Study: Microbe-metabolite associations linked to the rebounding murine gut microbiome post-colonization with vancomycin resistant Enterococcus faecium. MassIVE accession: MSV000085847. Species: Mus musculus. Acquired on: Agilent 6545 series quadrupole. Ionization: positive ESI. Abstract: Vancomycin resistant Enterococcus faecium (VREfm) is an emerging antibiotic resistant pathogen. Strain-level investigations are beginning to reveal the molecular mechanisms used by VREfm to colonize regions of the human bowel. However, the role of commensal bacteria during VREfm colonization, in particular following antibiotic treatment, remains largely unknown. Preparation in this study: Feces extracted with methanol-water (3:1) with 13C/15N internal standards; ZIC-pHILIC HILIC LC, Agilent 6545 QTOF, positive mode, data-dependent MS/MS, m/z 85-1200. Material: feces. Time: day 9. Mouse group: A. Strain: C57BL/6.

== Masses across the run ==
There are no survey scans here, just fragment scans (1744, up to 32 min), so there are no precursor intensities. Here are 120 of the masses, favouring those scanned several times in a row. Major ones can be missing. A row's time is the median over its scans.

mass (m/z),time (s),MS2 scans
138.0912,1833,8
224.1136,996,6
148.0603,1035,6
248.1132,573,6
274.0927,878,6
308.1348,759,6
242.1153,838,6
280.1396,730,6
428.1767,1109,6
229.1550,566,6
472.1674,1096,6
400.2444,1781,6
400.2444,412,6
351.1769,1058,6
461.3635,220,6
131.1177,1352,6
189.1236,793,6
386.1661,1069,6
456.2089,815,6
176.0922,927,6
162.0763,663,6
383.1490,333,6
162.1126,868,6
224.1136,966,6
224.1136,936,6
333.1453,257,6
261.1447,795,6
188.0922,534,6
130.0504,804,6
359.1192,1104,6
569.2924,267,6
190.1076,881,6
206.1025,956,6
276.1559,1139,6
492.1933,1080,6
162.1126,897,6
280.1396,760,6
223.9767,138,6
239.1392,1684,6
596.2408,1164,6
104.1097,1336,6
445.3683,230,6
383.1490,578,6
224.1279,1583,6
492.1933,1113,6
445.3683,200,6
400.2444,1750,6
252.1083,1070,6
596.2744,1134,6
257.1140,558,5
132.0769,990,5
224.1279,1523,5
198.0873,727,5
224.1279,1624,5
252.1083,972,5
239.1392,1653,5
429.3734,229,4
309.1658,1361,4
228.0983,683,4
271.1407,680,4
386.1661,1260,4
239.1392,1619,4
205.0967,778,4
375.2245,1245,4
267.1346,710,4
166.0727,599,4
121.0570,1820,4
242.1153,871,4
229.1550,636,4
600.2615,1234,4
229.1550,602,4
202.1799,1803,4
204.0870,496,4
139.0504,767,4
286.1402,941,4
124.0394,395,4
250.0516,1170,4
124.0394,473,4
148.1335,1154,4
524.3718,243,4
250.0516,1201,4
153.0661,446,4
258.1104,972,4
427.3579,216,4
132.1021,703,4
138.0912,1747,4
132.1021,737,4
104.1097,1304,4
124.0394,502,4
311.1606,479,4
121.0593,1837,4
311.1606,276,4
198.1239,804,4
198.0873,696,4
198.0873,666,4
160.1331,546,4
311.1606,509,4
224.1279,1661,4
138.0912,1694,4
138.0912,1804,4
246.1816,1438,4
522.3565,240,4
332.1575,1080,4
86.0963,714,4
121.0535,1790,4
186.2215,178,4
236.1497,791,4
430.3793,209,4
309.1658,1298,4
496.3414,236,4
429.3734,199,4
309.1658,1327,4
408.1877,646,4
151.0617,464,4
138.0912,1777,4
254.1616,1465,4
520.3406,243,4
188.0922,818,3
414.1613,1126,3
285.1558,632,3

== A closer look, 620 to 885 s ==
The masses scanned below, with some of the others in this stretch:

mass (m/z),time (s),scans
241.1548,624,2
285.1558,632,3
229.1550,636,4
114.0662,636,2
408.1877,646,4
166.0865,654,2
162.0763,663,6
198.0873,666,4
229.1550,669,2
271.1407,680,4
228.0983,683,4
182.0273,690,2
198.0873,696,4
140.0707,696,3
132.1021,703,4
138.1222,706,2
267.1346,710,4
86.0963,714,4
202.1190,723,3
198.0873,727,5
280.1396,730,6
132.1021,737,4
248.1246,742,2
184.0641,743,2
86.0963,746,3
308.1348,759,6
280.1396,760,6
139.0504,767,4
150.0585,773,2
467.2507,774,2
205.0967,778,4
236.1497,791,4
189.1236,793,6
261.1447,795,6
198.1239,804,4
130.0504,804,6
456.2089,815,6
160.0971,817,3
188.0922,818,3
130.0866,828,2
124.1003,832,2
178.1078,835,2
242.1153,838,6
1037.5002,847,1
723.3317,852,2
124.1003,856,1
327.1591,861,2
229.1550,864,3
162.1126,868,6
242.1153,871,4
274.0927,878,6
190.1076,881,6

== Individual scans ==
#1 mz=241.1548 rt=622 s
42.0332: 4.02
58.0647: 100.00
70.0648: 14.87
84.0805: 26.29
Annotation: The ion is C12H21N2O3+. Confidence 1.00. Likely class: Carboxylic acids and derivatives.
Peak formulas, by exact mass:
  42.0332: C2H4N+
  58.0647: C3H8N+
  70.0648: C4H8N+
  84.0805: C5H10N+

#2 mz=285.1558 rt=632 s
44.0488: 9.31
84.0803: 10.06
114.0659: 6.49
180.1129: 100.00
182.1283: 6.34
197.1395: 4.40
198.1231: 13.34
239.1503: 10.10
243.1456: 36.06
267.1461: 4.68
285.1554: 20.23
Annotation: C12H21N4O4+; most likely C12H20N4O4 as [M+H]+. No structure assigned. Confidence 0.95. Likely class: Carboxylic acids and derivatives.
Peak formulas, by exact mass:
  44.0488: C2H6N+
  84.0803: C5H10N+
  114.0659: C4H8N3O+
  180.1129: C9H14N3O+
  182.1283: C9H16N3O+
  197.1395: C9H17N4O+
  198.1231: C9H16N3O2+
  239.1503: C11H19N4O2+
  285.1554: C12H21N4O4+ (precursor)

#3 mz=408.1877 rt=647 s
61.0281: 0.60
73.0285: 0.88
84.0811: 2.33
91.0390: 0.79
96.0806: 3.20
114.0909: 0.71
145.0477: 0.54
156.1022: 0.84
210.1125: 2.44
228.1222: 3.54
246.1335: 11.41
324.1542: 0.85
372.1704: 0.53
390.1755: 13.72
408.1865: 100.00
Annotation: Tentative composition C17H30NO10+. Confidence 0.73.
Peak formulas, by exact mass:
  61.0281: C2H5O2+
  73.0285: C3H5O2+
  84.0811: C5H10N+
  91.0390: C3H7O3+
  96.0806: C6H10N+
  114.0909: C6H12NO+
  156.1022: C8H14NO2+
  210.1125: C11H16NO3+
  228.1222: C11H18NO4+
  246.1335: C11H20NO5+
  390.1755: C17H28NO9+
  408.1865: C17H30NO10+ (precursor)

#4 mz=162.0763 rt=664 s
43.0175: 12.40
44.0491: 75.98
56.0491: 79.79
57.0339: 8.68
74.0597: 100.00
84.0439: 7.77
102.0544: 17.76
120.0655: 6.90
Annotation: C6H12NO4+; most likely C6H11NO4 as [M+H]+. No structure assigned. Confidence 0.99. Likely class: Carboxylic acids and derivatives.
Candidates for C6H11NO4 [M+H]+, with the chance of each:
  2-acetamido-4-hydroxybutanoic acid, CC(=O)NC(CCO)C(=O)O (0.40)
  other (0.60)
Peak formulas, by exact mass:
  43.0175: C2H3O+
  44.0491: C2H6N+
  56.0491: C3H6N+
  57.0339: C3H5O+
  74.0597: C3H8NO+
  84.0439: C4H6NO+
  102.0544: C4H8NO2+
  120.0655: C4H10NO3+

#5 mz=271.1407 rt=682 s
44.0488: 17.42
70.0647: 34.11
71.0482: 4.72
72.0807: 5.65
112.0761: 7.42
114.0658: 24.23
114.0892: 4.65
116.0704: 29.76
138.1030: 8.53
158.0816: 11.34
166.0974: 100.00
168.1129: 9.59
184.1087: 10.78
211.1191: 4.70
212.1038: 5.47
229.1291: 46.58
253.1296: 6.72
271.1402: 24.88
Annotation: C11H19N4O4+; most likely C11H18N4O4 as [M+H]+. No structure assigned. Confidence 0.99. Likely class: Carboxylic acids and derivatives.
Candidates for C11H18N4O4 [M+H]+, with the chance of each:
  CC(=O)NC(CCCN=C1NC(=O)C(C)N1)C(=O)O (in silico) (0.20)
  other (0.80)
Peak formulas, by exact mass:
  44.0488: C2H6N+
  70.0647: C4H8N+
  71.0482: C4H7O+
  72.0807: C4H10N+
  112.0761: C6H10NO+
  114.0658: C4H8N3O+
  116.0704: C5H10NO2+
  138.1030: C7H12N3+
  158.0816: C7H12NO3+
  166.0974: C8H12N3O+
  168.1129: C8H14N3O+
  211.1191: C9H15N4O2+
  229.1291: C9H17N4O3+
  253.1296: C11H17N4O3+
  271.1402: C11H19N4O4+ (precursor)

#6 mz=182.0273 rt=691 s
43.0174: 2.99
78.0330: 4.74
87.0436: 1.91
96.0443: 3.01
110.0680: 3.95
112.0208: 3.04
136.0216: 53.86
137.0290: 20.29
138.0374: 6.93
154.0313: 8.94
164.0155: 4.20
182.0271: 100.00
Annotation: The ion is C8H8NO2S+. Confidence 0.99.
Candidates for C8H7NO2S [M+H]+, with the chance of each:
  [1,3]thiazolo[3,2-a]pyridine-8a-carboxylic acid, O=C(O)C12C=CC=CN1C=CS2 (0.08)
  O=C(O)C1CSc2ncccc21 (in silico) (0.05)
  O=C([O-])C1CSc2cccc[n+]21 (in silico) (0.04)
  other (0.83)
Peak formulas, by exact mass:
  43.0174: C2H3O+
  78.0330: C5H4N+
  96.0443: C5H6NO+
  112.0208: C5H6NS+
  136.0216: C7H6NS+
  137.0290: C7H7NS+•
  138.0374: C7H8NS+
  154.0313: C7H8NOS+
  164.0155: C8H6NOS+
  182.0271: C8H8NO2S+ (precursor)

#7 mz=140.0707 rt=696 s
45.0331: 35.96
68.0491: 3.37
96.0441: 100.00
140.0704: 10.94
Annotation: Tentative composition C7H10NO2+. Confidence 0.88.
Peak formulas, by exact mass:
  45.0331: C2H5O+
  96.0441: C5H6NO+
  140.0704: C7H10NO2+ (precursor)

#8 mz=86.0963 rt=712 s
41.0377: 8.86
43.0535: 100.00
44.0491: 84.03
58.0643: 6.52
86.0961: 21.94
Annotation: C5H12N+; most likely C5H11N as [M+H]+. No structure assigned. Confidence 0.87.
Candidates for C5H11N [M+H]+, with the chance of each:
  1-propylaziridine, CCCN1CC1 (0.05)
  3-methylbutan-1-imine, CC(C)CC=N (0.05)
  pentan-2-imine, CCCC(C)=N (0.04)
  other (0.86)
Peak formulas, by exact mass:
  41.0377: C3H5+
  43.0535: C3H7+
  44.0491: C2H6N+
  58.0643: C3H8N+
  86.0961: C5H12N+ (precursor)

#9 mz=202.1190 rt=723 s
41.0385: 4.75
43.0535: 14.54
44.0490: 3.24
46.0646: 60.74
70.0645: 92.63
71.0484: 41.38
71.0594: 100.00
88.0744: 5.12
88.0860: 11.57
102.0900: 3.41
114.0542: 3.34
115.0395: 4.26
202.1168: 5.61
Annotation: C8H16N3O3+; most likely C8H15N3O3 as [M+H]+. No structure assigned. Confidence 0.95. Likely class: Carboxylic acids and derivatives.
Candidates for C8H15N3O3 [M+H]+, with the chance of each:
  2-Oxo-5-(3,3-dimethylguanidine-1-yl)pentanoic acid, CN(C)C(N)=NCCCC(=O)C(=O)O (0.34)
  5-(3,3'-dimethylguanidino)-2-oxopentanoate, CN=C(NC)NCCCC(=O)C(=O)O (0.26)
  CN(C)NC=NCCCC(=O)C(=O)O (0.05)
  other (0.35)
Peak formulas, by exact mass:
  41.0385: C3H5+
  43.0535: C3H7+
  46.0646: C2H8N+
  70.0645: C4H8N+
  71.0484: C4H7O+
  71.0594: C3H7N2+
  88.0860: C3H10N3+
  115.0395: C5H7O3+
  202.1168: C8H16N3O3+ (precursor)

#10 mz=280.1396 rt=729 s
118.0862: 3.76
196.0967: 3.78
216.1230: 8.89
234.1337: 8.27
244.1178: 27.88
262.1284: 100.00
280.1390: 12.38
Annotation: C11H22NO7+; most likely C11H21NO7 as [M+H]+. No structure assigned. Confidence 0.99. Likely class: Carboxylic acids and derivatives.
Candidates for C11H21NO7 [M+H]+, with the chance of each:
  CC(C)C(NCC(=O)C(O)C(O)C(O)CO)C(=O)O (0.10)
  N-(1-Deoxy-1-fructosyl)valine, CC(C)C(NCC1(O)OC(CO)C(O)C1O)C(=O)O (0.08)
  N-(1-deoxy-fructopyranos-1-yl)-valine betaine, CC(C)C(NCC1(O)OCC(O)C(O)C1O)C(=O)O (0.08)
  other (0.74)
Peak formulas, by exact mass:
  216.1230: C10H18NO4+
  234.1337: C10H20NO5+
  244.1178: C11H18NO5+
  262.1284: C11H20NO6+
  280.1390: C11H22NO7+ (precursor)

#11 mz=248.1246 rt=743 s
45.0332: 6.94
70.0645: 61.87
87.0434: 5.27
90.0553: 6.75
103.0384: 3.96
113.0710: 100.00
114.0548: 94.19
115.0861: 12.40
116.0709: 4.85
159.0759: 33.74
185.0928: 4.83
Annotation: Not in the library, but it fragments like Acetylcitrulline (CC(=O)NC(CCCNC(N)=O)C(=O)O) offset by +30.0106 = +CH2O. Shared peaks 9, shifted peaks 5. So [M+H]+ of C9H17N3O5. The link is tentative.
Peak formulas, by exact mass:
  70.0645: C4H8N+
  90.0553: C3H8NO2+
  113.0710: C5H9N2O+
  114.0548: C5H8NO2+
  115.0861: C5H11N2O+
  116.0709: C5H10NO2+
  159.0759: C6H11N2O3+

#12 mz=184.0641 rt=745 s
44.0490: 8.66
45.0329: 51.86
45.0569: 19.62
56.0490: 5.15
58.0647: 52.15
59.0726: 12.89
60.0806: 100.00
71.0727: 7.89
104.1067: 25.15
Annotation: The ion is C5H14NO4S+. Confidence 1.00. Likely class: Organic sulfuric acids and derivatives.
Peak formulas, by exact mass:
  44.0490: C2H6N+
  45.0329: C2H5O+
  56.0490: C3H6N+
  58.0647: C3H8N+
  60.0806: C3H10N+
  104.1067: C5H14NO+

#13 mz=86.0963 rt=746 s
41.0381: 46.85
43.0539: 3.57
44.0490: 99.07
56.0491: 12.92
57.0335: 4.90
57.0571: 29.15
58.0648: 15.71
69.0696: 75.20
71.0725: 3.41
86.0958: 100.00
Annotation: C5H12N+; most likely C5H11N as [M+H]+. No structure assigned. Confidence 0.74.
Candidates for C5H11N [M+H]+, with the chance of each:
  pentan-2-imine, CCCC(C)=N (0.14)
  2-methylbutan-1-imine, CCC(C)C=N (0.03)
  other (0.83)
Peak formulas, by exact mass:
  41.0381: C3H5+
  44.0490: C2H6N+
  56.0491: C3H6N+
  58.0648: C3H8N+
  69.0696: C5H9+
  86.0958: C5H12N+ (precursor)

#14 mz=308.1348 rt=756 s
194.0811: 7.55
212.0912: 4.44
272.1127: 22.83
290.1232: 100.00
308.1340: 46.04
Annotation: C12H22NO8+; most likely C12H21NO8 as [M+H]+. No structure assigned. Confidence 0.98.
Peak formulas, by exact mass:
  194.0811: C10H12NO3+
  212.0912: C10H14NO4+
  272.1127: C12H18NO6+
  290.1232: C12H20NO7+
  308.1340: C12H22NO8+ (precursor)

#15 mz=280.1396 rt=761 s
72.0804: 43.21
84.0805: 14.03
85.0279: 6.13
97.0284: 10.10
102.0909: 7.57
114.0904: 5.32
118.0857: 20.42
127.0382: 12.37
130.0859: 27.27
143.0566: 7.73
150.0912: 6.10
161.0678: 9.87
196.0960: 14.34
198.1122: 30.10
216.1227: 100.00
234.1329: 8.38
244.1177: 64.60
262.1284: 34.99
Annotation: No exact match. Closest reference: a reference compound, CC(C)(C)C(N)C(=O)OCC(=O)C(O)C(O)C(O)CO ([M+H]+ 294.1547), shifted by -14.0157 (-CH2). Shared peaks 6, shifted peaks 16. That gives C11H21NO7 ([M+H]+). Reads as one CH2 fewer (demethylated form or lower homolog). The scaffold is a hypothesis.
Peak formulas, by exact mass:
  72.0804: C4H10N+
  84.0805: C5H10N+
  85.0279: C4H5O2+
  97.0284: C5H5O2+
  102.0909: C5H12NO+
  114.0904: C6H12NO+
  118.0857: C5H12NO2+
  130.0859: C6H12NO2+
  150.0912: C9H12NO+
  196.0960: C10H14NO3+
  198.1122: C10H16NO3+
  216.1227: C10H18NO4+
  234.1329: C10H20NO5+
  244.1177: C11H18NO5+
  262.1284: C11H20NO6+

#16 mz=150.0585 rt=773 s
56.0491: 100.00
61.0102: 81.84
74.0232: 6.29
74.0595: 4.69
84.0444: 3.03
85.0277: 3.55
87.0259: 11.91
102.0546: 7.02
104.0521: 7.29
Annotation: Neutral formula C5H11NO2S ([M+H]+); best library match Methionine, SMILES CSCCC(N)C(=O)O. Stereochemistry is not determined. (Organic acids and derivatives > Carboxylic acids and derivatives).
Peak formulas, by exact mass:
  56.0491: C3H6N+
  61.0102: C2H5S+
  74.0232: C2H4NO2+
  74.0595: C3H8NO+
  84.0444: C4H6NO+
  85.0277: C4H5O2+
  87.0259: C4H7S+
  102.0546: C4H8NO2+
  104.0521: C4H10NS+

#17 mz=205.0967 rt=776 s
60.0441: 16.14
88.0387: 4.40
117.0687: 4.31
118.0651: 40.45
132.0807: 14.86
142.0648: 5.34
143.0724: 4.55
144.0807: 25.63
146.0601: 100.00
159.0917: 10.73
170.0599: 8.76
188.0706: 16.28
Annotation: C11H12N2O2, seen as [M+H]+. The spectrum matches Tryptophan, NC(Cc1c[nH]c2ccccc12)C(=O)O (MSI level 2). (Indoles and derivatives).
Peak formulas, by exact mass:
  117.0687: C9H9+
  118.0651: C8H8N+ (*c1c[nH]c2ccccc12)
  132.0807: C9H10N+ (*Cc1c[nH]c2ccccc12)
  142.0648: C10H8N+
  144.0807: C10H10N+
  146.0601: C9H8NO+
  159.0917: C10H11N2+ tryptophan immonium
  170.0599: C11H8NO+
  188.0706: C11H10NO2+

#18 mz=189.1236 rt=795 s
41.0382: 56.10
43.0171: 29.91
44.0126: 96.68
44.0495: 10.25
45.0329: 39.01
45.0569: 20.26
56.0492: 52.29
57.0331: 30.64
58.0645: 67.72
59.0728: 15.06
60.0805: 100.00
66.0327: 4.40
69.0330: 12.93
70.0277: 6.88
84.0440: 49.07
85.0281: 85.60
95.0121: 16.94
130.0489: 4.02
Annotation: The ion is C8H17N2O3+. Confidence 1.00. Likely class: Carboxylic acids and derivatives.
Candidates, with the chance of each:
  DIBOA tetrahexose, C[N+](C)(C)C(CCC(N)=O)C(=O)[O-] as [M]+ (0.09)
  C[N+](C)(C)CC(CC(N)=O)C(=O)O as [M]+ (in silico) (0.05)
  other (0.86)
Peak formulas, by exact mass:
  41.0382: C3H5+
  43.0171: C2H3O+
  44.0126: CH2NO+
  44.0495: C2H6N+
  45.0329: C2H5O+
  56.0492: C3H6N+
  57.0331: C3H5O+
  58.0645: C3H8N+
  60.0805: C3H10N+
  66.0327: C4H4N+
  69.0330: C4H5O+
  70.0277: C3H4NO+
  84.0440: C4H6NO+
  85.0281: C4H5O2+
  95.0121: C5H3O2+
  130.0489: C5H8NO3+

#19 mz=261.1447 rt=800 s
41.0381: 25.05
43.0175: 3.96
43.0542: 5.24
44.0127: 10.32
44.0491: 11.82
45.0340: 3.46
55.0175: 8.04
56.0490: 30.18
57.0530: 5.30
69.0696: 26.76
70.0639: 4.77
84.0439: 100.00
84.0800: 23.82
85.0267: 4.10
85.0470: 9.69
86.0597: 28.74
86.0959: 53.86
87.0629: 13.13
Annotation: C11H21N2O5+; most likely C11H20N2O5 as [M+H]+. No structure assigned. Confidence 0.99. Likely class: Carboxylic acids and derivatives.
Candidates for C11H20N2O5 [M+H]+, with the chance of each:
  gamma-Glu-Ile, CCC(C)C(NC(=O)CCC(N)C(=O)O)C(=O)O (0.10)
  2-[[(4S)-4-amino-4-carboxybutanoyl]amino]hexanoic acid, CCCCC(NC(=O)CCC(N)C(=O)O)C(=O)O (0.06)
  other (0.84)
Peak formulas, by exact mass:
  41.0381: C3H5+
  43.0542: C3H7+
  44.0127: CH2NO+
  44.0491: C2H6N+
  55.0175: C3H3O+
  56.0490: C3H6N+
  69.0696: C5H9+
  84.0439: C4H6NO+
  84.0800: C5H10N+
  86.0597: C4H8NO+
  86.0959: C5H12N+

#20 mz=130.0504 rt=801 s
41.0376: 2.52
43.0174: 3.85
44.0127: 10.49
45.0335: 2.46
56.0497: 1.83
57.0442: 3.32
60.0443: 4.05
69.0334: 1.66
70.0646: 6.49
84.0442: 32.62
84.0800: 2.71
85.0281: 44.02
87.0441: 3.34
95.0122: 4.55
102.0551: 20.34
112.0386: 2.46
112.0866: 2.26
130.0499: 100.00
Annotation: The ion is C5H8NO3+. May be an in-source fragment. Confidence 0.99.
Peak formulas, by exact mass:
  41.0376: C3H5+
  43.0174: C2H3O+
  44.0127: CH2NO+
  45.0335: C2H5O+
  56.0497: C3H6N+
  60.0443: C2H6NO+
  84.0442: C4H6NO+
  85.0281: C4H5O2+
  87.0441: C4H7O2+
  95.0122: C5H3O2+
  102.0551: C4H8NO2+
  112.0386: C5H6NO2+
  130.0499: C5H8NO3+ (precursor)

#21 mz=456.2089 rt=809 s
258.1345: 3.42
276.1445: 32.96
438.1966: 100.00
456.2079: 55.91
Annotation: C18H34NO12+; most likely C18H33NO12 as [M+H]+. No structure assigned. Confidence 0.95.
Peak formulas, by exact mass:
  276.1445: C12H22NO6+
  438.1966: C18H32NO11+
  456.2079: C18H34NO12+ (precursor)

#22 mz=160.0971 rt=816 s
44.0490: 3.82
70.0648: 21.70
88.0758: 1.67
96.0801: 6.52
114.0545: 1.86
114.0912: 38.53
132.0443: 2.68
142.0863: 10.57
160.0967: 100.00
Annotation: C7H14NO3+; most likely C7H13NO3 as [M+H]+. No structure assigned. Confidence 0.94.
Candidates for C7H13NO3 [M+H]+, with the chance of each:
  Medicanine, O=C(O)C1CCN1CCCO (0.10)
  other (0.90)
Peak formulas, by exact mass:
  44.0490: C2H6N+
  70.0648: C4H8N+
  88.0758: C4H10NO+
  96.0801: C6H10N+
  114.0545: C5H8NO2+
  114.0912: C6H12NO+
  142.0863: C7H12NO2+
  160.0967: C7H14NO3+ (precursor)

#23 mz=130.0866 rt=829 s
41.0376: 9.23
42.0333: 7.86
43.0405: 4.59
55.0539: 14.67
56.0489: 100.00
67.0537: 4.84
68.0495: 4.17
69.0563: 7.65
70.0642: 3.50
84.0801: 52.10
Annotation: C6H12NO2+; most likely C6H11NO2 as [M+H]+. No structure assigned. Confidence 1.00. Likely class: Carboxylic acids and derivatives.
Candidates for C6H11NO2 [M+H]+, with the chance of each:
  Pipecolic acid, O=C(O)C1CCCCN1 (0.42)
  3-propylaziridine-2-carboxylic acid, CCCC1NC1C(=O)O (0.03)
  other (0.55)
Peak formulas, by exact mass:
  41.0376: C3H5+
  42.0333: C2H4N+
  55.0539: C4H7+
  56.0489: C3H6N+
  67.0537: C5H7+
  68.0495: C4H6N+
  84.0801: C5H10N+

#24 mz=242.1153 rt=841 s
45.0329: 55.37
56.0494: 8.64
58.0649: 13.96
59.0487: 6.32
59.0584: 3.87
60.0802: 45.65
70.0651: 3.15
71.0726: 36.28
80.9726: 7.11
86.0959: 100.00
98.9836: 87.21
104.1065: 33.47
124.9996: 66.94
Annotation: The ion is C8H21NO5P+. Confidence 0.99.
Candidates, with the chance of each:
  C[N+](C)(C)CCOP(=O)(O)OCCCO as [M]+ (0.19)
  CC(O)COP(=O)([O-])OCC[N+](C)(C)C as [M]+ (in silico) (0.09)
  other (0.72)
Peak formulas, by exact mass:
  45.0329: C2H5O+
  56.0494: C3H6N+
  58.0649: C3H8N+
  59.0487: C3H7O+
  60.0802: C3H10N+
  80.9726: H2O3P+
  86.0959: C5H12N+
  98.9836: H4O4P+
  104.1065: C5H14NO+
  124.9996: C2H6O4P+

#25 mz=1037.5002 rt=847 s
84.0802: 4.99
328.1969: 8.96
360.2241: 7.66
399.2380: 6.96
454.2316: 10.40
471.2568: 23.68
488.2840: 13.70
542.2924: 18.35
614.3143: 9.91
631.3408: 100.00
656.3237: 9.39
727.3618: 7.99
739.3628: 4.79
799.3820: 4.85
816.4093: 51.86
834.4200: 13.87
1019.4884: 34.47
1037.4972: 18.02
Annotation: Likely (NAG)(NAM)-AqKAA[3-NH2-A], CC(=O)NC1C(OC2C(CO)OC(O)C(NC(C)=O)C2OC(C)C(=O)NC(C)C(=O)NC(CCC(=O)NC(CCCCNC(=O)C(C)N)C(=O)NC(C)C(=O)NC(C)C(=O)O)C(N)=O)OC(CO)C(O)C1O or a close isomer (C42H72N10O20, [M+H]+). Confidence 0.76. Likely class: Carboxylic acids and derivatives.
Candidates for C42H72N10O20 [M+H]+, with the chance of each:
  (NAG)(NAM)-AqKAA[3-NH2-A], CC(=O)NC1C(OC2C(CO)OC(O)C(NC(C)=O)C2OC(C)C(=O)NC(C)C(=O)NC(CCC(=O)NC(CCCCNC(=O)C(C)N)C(=O)NC(C)C(=O)NC(C)C(=O)O)C(N)=O)OC(CO)C(O)C1O (0.22)
  CC(=O)NC1C(OC2C(CO)OC(O)C(NC(C)=O)C2OC(C)C(=O)NC(C)C(=O)NC(CCC(=O)NC(CCCCNC(=O)C(C)NC(=O)C(C)N)C(=O)NC(C)C(=O)O)C(N)=O)OC(CO)C(O)C1O (0.09)
  other (0.69)
Peak formulas, by exact mass:
  84.0802: C5H10N+
  1019.4884: C42H71N10O19+
  1037.4972: C42H73N10O20+ (precursor)

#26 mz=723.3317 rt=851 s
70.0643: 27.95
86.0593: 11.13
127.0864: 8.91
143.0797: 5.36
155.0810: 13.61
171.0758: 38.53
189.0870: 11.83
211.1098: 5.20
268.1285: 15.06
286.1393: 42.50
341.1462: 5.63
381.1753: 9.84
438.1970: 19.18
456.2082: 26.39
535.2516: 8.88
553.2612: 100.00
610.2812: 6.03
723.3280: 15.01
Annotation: C31H47N8O12+; most likely C31H46N8O12 as [M+H]+. No structure assigned. Confidence 0.87. Likely class: Carboxylic acids and derivatives.
Candidates for C31H46N8O12 [M+H]+, with the chance of each:
  O=C(O)CNC(=O)C1CC(O)CN1C(=O)C1CCCN1C(=O)CNC(=O)C1CC(O)CN1C(=O)C1CCCN1C(=O)CNC(=O)C1CC(O)CN1 (in silico) (0.16)
  other (0.84)
Peak formulas, by exact mass:
  70.0643: C4H8N+
  86.0593: C4H8NO+
  127.0864: C6H11N2O+
  155.0810: C7H11N2O2+
  171.0758: C7H11N2O3+
  268.1285: C12H18N3O4+
  341.1462: C15H17N8O2+
  610.2812: C26H40N7O10+
  723.3280: C31H47N8O12+ (precursor)

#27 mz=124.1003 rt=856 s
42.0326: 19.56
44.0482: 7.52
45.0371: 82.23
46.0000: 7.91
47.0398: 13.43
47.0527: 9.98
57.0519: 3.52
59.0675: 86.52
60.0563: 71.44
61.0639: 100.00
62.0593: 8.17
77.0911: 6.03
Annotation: No confident formula. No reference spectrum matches.

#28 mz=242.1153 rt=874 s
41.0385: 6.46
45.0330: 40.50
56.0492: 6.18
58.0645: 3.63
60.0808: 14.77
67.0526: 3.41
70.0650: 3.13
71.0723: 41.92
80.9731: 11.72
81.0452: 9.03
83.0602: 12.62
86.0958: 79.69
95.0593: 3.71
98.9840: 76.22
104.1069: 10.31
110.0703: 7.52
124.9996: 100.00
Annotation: Level 3: related to the [M+H]+ ion of Glycero-3-phosphocholine, C[N+](C)(C)CCOP(=O)([O-])OCC(O)CO, with -O (-15.9949 Da). 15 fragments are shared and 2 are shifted. Formula C8H20NO5P, [M+H]+. Most simply one oxygen fewer (a deoxy form), position undetermined. The formula is firmer than the structure.
Peak formulas, by exact mass:
  41.0385: C3H5+
  45.0330: C2H5O+
  56.0492: C3H6N+
  58.0645: C3H8N+
  60.0808: C3H10N+
  70.0650: C4H8N+
  80.9731: H2O3P+
  86.0958: C5H12N+
  98.9840: H4O4P+
  104.1069: C5H14NO+
  124.9996: C2H6O4P+

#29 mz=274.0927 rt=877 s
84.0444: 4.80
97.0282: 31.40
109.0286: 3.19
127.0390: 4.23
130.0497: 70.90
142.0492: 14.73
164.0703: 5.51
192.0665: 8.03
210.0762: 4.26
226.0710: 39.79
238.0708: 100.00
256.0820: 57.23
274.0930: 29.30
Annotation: The ion is C11H16NO7+. Confidence 0.99. Likely class: Carboxylic acids and derivatives.
Candidates for C11H17NO8 [M+H-H2O]+, with the chance of each:
  N-Fructosyl pyroglutamate, O=C(O)C1CCC(=O)N1CC1(O)OC(CO)C(O)C1O (0.12)
  O=C(O)C1CCC(=O)N1CC1(O)OCC(O)C(O)C1O (0.07)
  O=C(CN1C(=O)CCC1C(=O)O)C(O)C(O)C(O)CO (0.04)
  other (0.77)
Peak formulas, by exact mass:
  84.0444: C4H6NO+
  97.0282: C5H5O2+
  127.0390: C6H7O3+
  130.0497: C5H8NO3+
  142.0492: C6H8NO3+
  164.0703: C9H10NO2+
  210.0762: C10H12NO4+
  226.0710: C10H12NO5+
  238.0708: C11H12NO5+
  256.0820: C11H14NO6+
  274.0930: C11H16NO7+ (precursor)

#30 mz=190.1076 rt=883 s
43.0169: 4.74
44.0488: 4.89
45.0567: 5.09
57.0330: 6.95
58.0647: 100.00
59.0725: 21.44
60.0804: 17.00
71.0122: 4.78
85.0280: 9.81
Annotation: The ion is C8H16NO4+. Confidence 0.99.
Peak formulas, by exact mass:
  43.0169: C2H3O+
  44.0488: C2H6N+
  57.0330: C3H5O+
  58.0647: C3H8N+
  60.0804: C3H10N+
  71.0122: C3H3O2+
  85.0280: C4H5O2+

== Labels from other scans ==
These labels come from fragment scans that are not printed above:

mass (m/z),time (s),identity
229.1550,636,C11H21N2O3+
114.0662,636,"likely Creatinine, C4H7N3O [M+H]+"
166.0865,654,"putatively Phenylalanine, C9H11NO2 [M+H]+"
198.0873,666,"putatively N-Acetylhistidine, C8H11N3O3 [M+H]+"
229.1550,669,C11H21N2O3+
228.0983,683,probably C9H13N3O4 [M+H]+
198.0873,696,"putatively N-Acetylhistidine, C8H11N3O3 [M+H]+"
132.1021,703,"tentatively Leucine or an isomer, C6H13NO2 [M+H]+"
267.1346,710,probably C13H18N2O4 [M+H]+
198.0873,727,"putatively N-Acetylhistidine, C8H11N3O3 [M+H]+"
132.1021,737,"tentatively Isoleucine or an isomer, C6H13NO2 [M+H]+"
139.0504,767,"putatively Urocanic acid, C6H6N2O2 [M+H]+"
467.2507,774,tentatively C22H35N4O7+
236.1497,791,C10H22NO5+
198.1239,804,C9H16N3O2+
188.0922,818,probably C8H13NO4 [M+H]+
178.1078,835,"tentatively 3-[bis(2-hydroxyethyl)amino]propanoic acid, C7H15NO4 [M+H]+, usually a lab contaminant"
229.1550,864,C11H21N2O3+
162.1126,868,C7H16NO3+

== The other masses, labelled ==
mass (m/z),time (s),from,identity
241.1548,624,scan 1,C12H21N2O3+
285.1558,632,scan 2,probably C12H20N4O4 [M+H]+
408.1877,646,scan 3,tentatively C17H30NO10+
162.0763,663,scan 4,probably C6H11NO4 [M+H]+
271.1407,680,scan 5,probably C11H18N4O4 [M+H]+
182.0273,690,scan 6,C8H8NO2S+
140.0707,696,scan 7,tentatively C7H10NO2+
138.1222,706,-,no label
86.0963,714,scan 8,probably C5H11N [M+H]+
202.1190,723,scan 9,probably C8H15N3O3 [M+H]+
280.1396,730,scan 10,probably C11H21NO7 [M+H]+
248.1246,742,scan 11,probably C9H17N3O5 [M+H]+
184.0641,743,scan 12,C5H14NO4S+
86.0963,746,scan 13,probably C5H11N [M+H]+
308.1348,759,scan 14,probably C12H21NO8 [M+H]+
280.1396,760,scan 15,probably C11H21NO7 [M+H]+
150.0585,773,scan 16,"putatively Methionine, C5H11NO2S [M+H]+"
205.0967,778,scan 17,"putatively Tryptophan, C11H12N2O2 [M+H]+"
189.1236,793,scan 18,C8H17N2O3+
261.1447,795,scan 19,probably C11H20N2O5 [M+H]+
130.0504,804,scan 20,C5H8NO3+
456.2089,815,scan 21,probably C18H33NO12 [M+H]+
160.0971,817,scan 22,probably C7H13NO3 [M+H]+
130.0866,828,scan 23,probably C6H11NO2 [M+H]+
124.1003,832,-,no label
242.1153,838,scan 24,C8H21NO5P+
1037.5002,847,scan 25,"likely (NAG)(NAM)-AqKAA[3-NH2-A] or an isomer, C42H72N10O20 [M+H]+"
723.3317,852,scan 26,probably C31H46N8O12 [M+H]+
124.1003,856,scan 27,no label
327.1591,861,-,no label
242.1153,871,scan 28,probably C8H20NO5P [M+H]+
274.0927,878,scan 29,C11H16NO7+
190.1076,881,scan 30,C8H16NO4+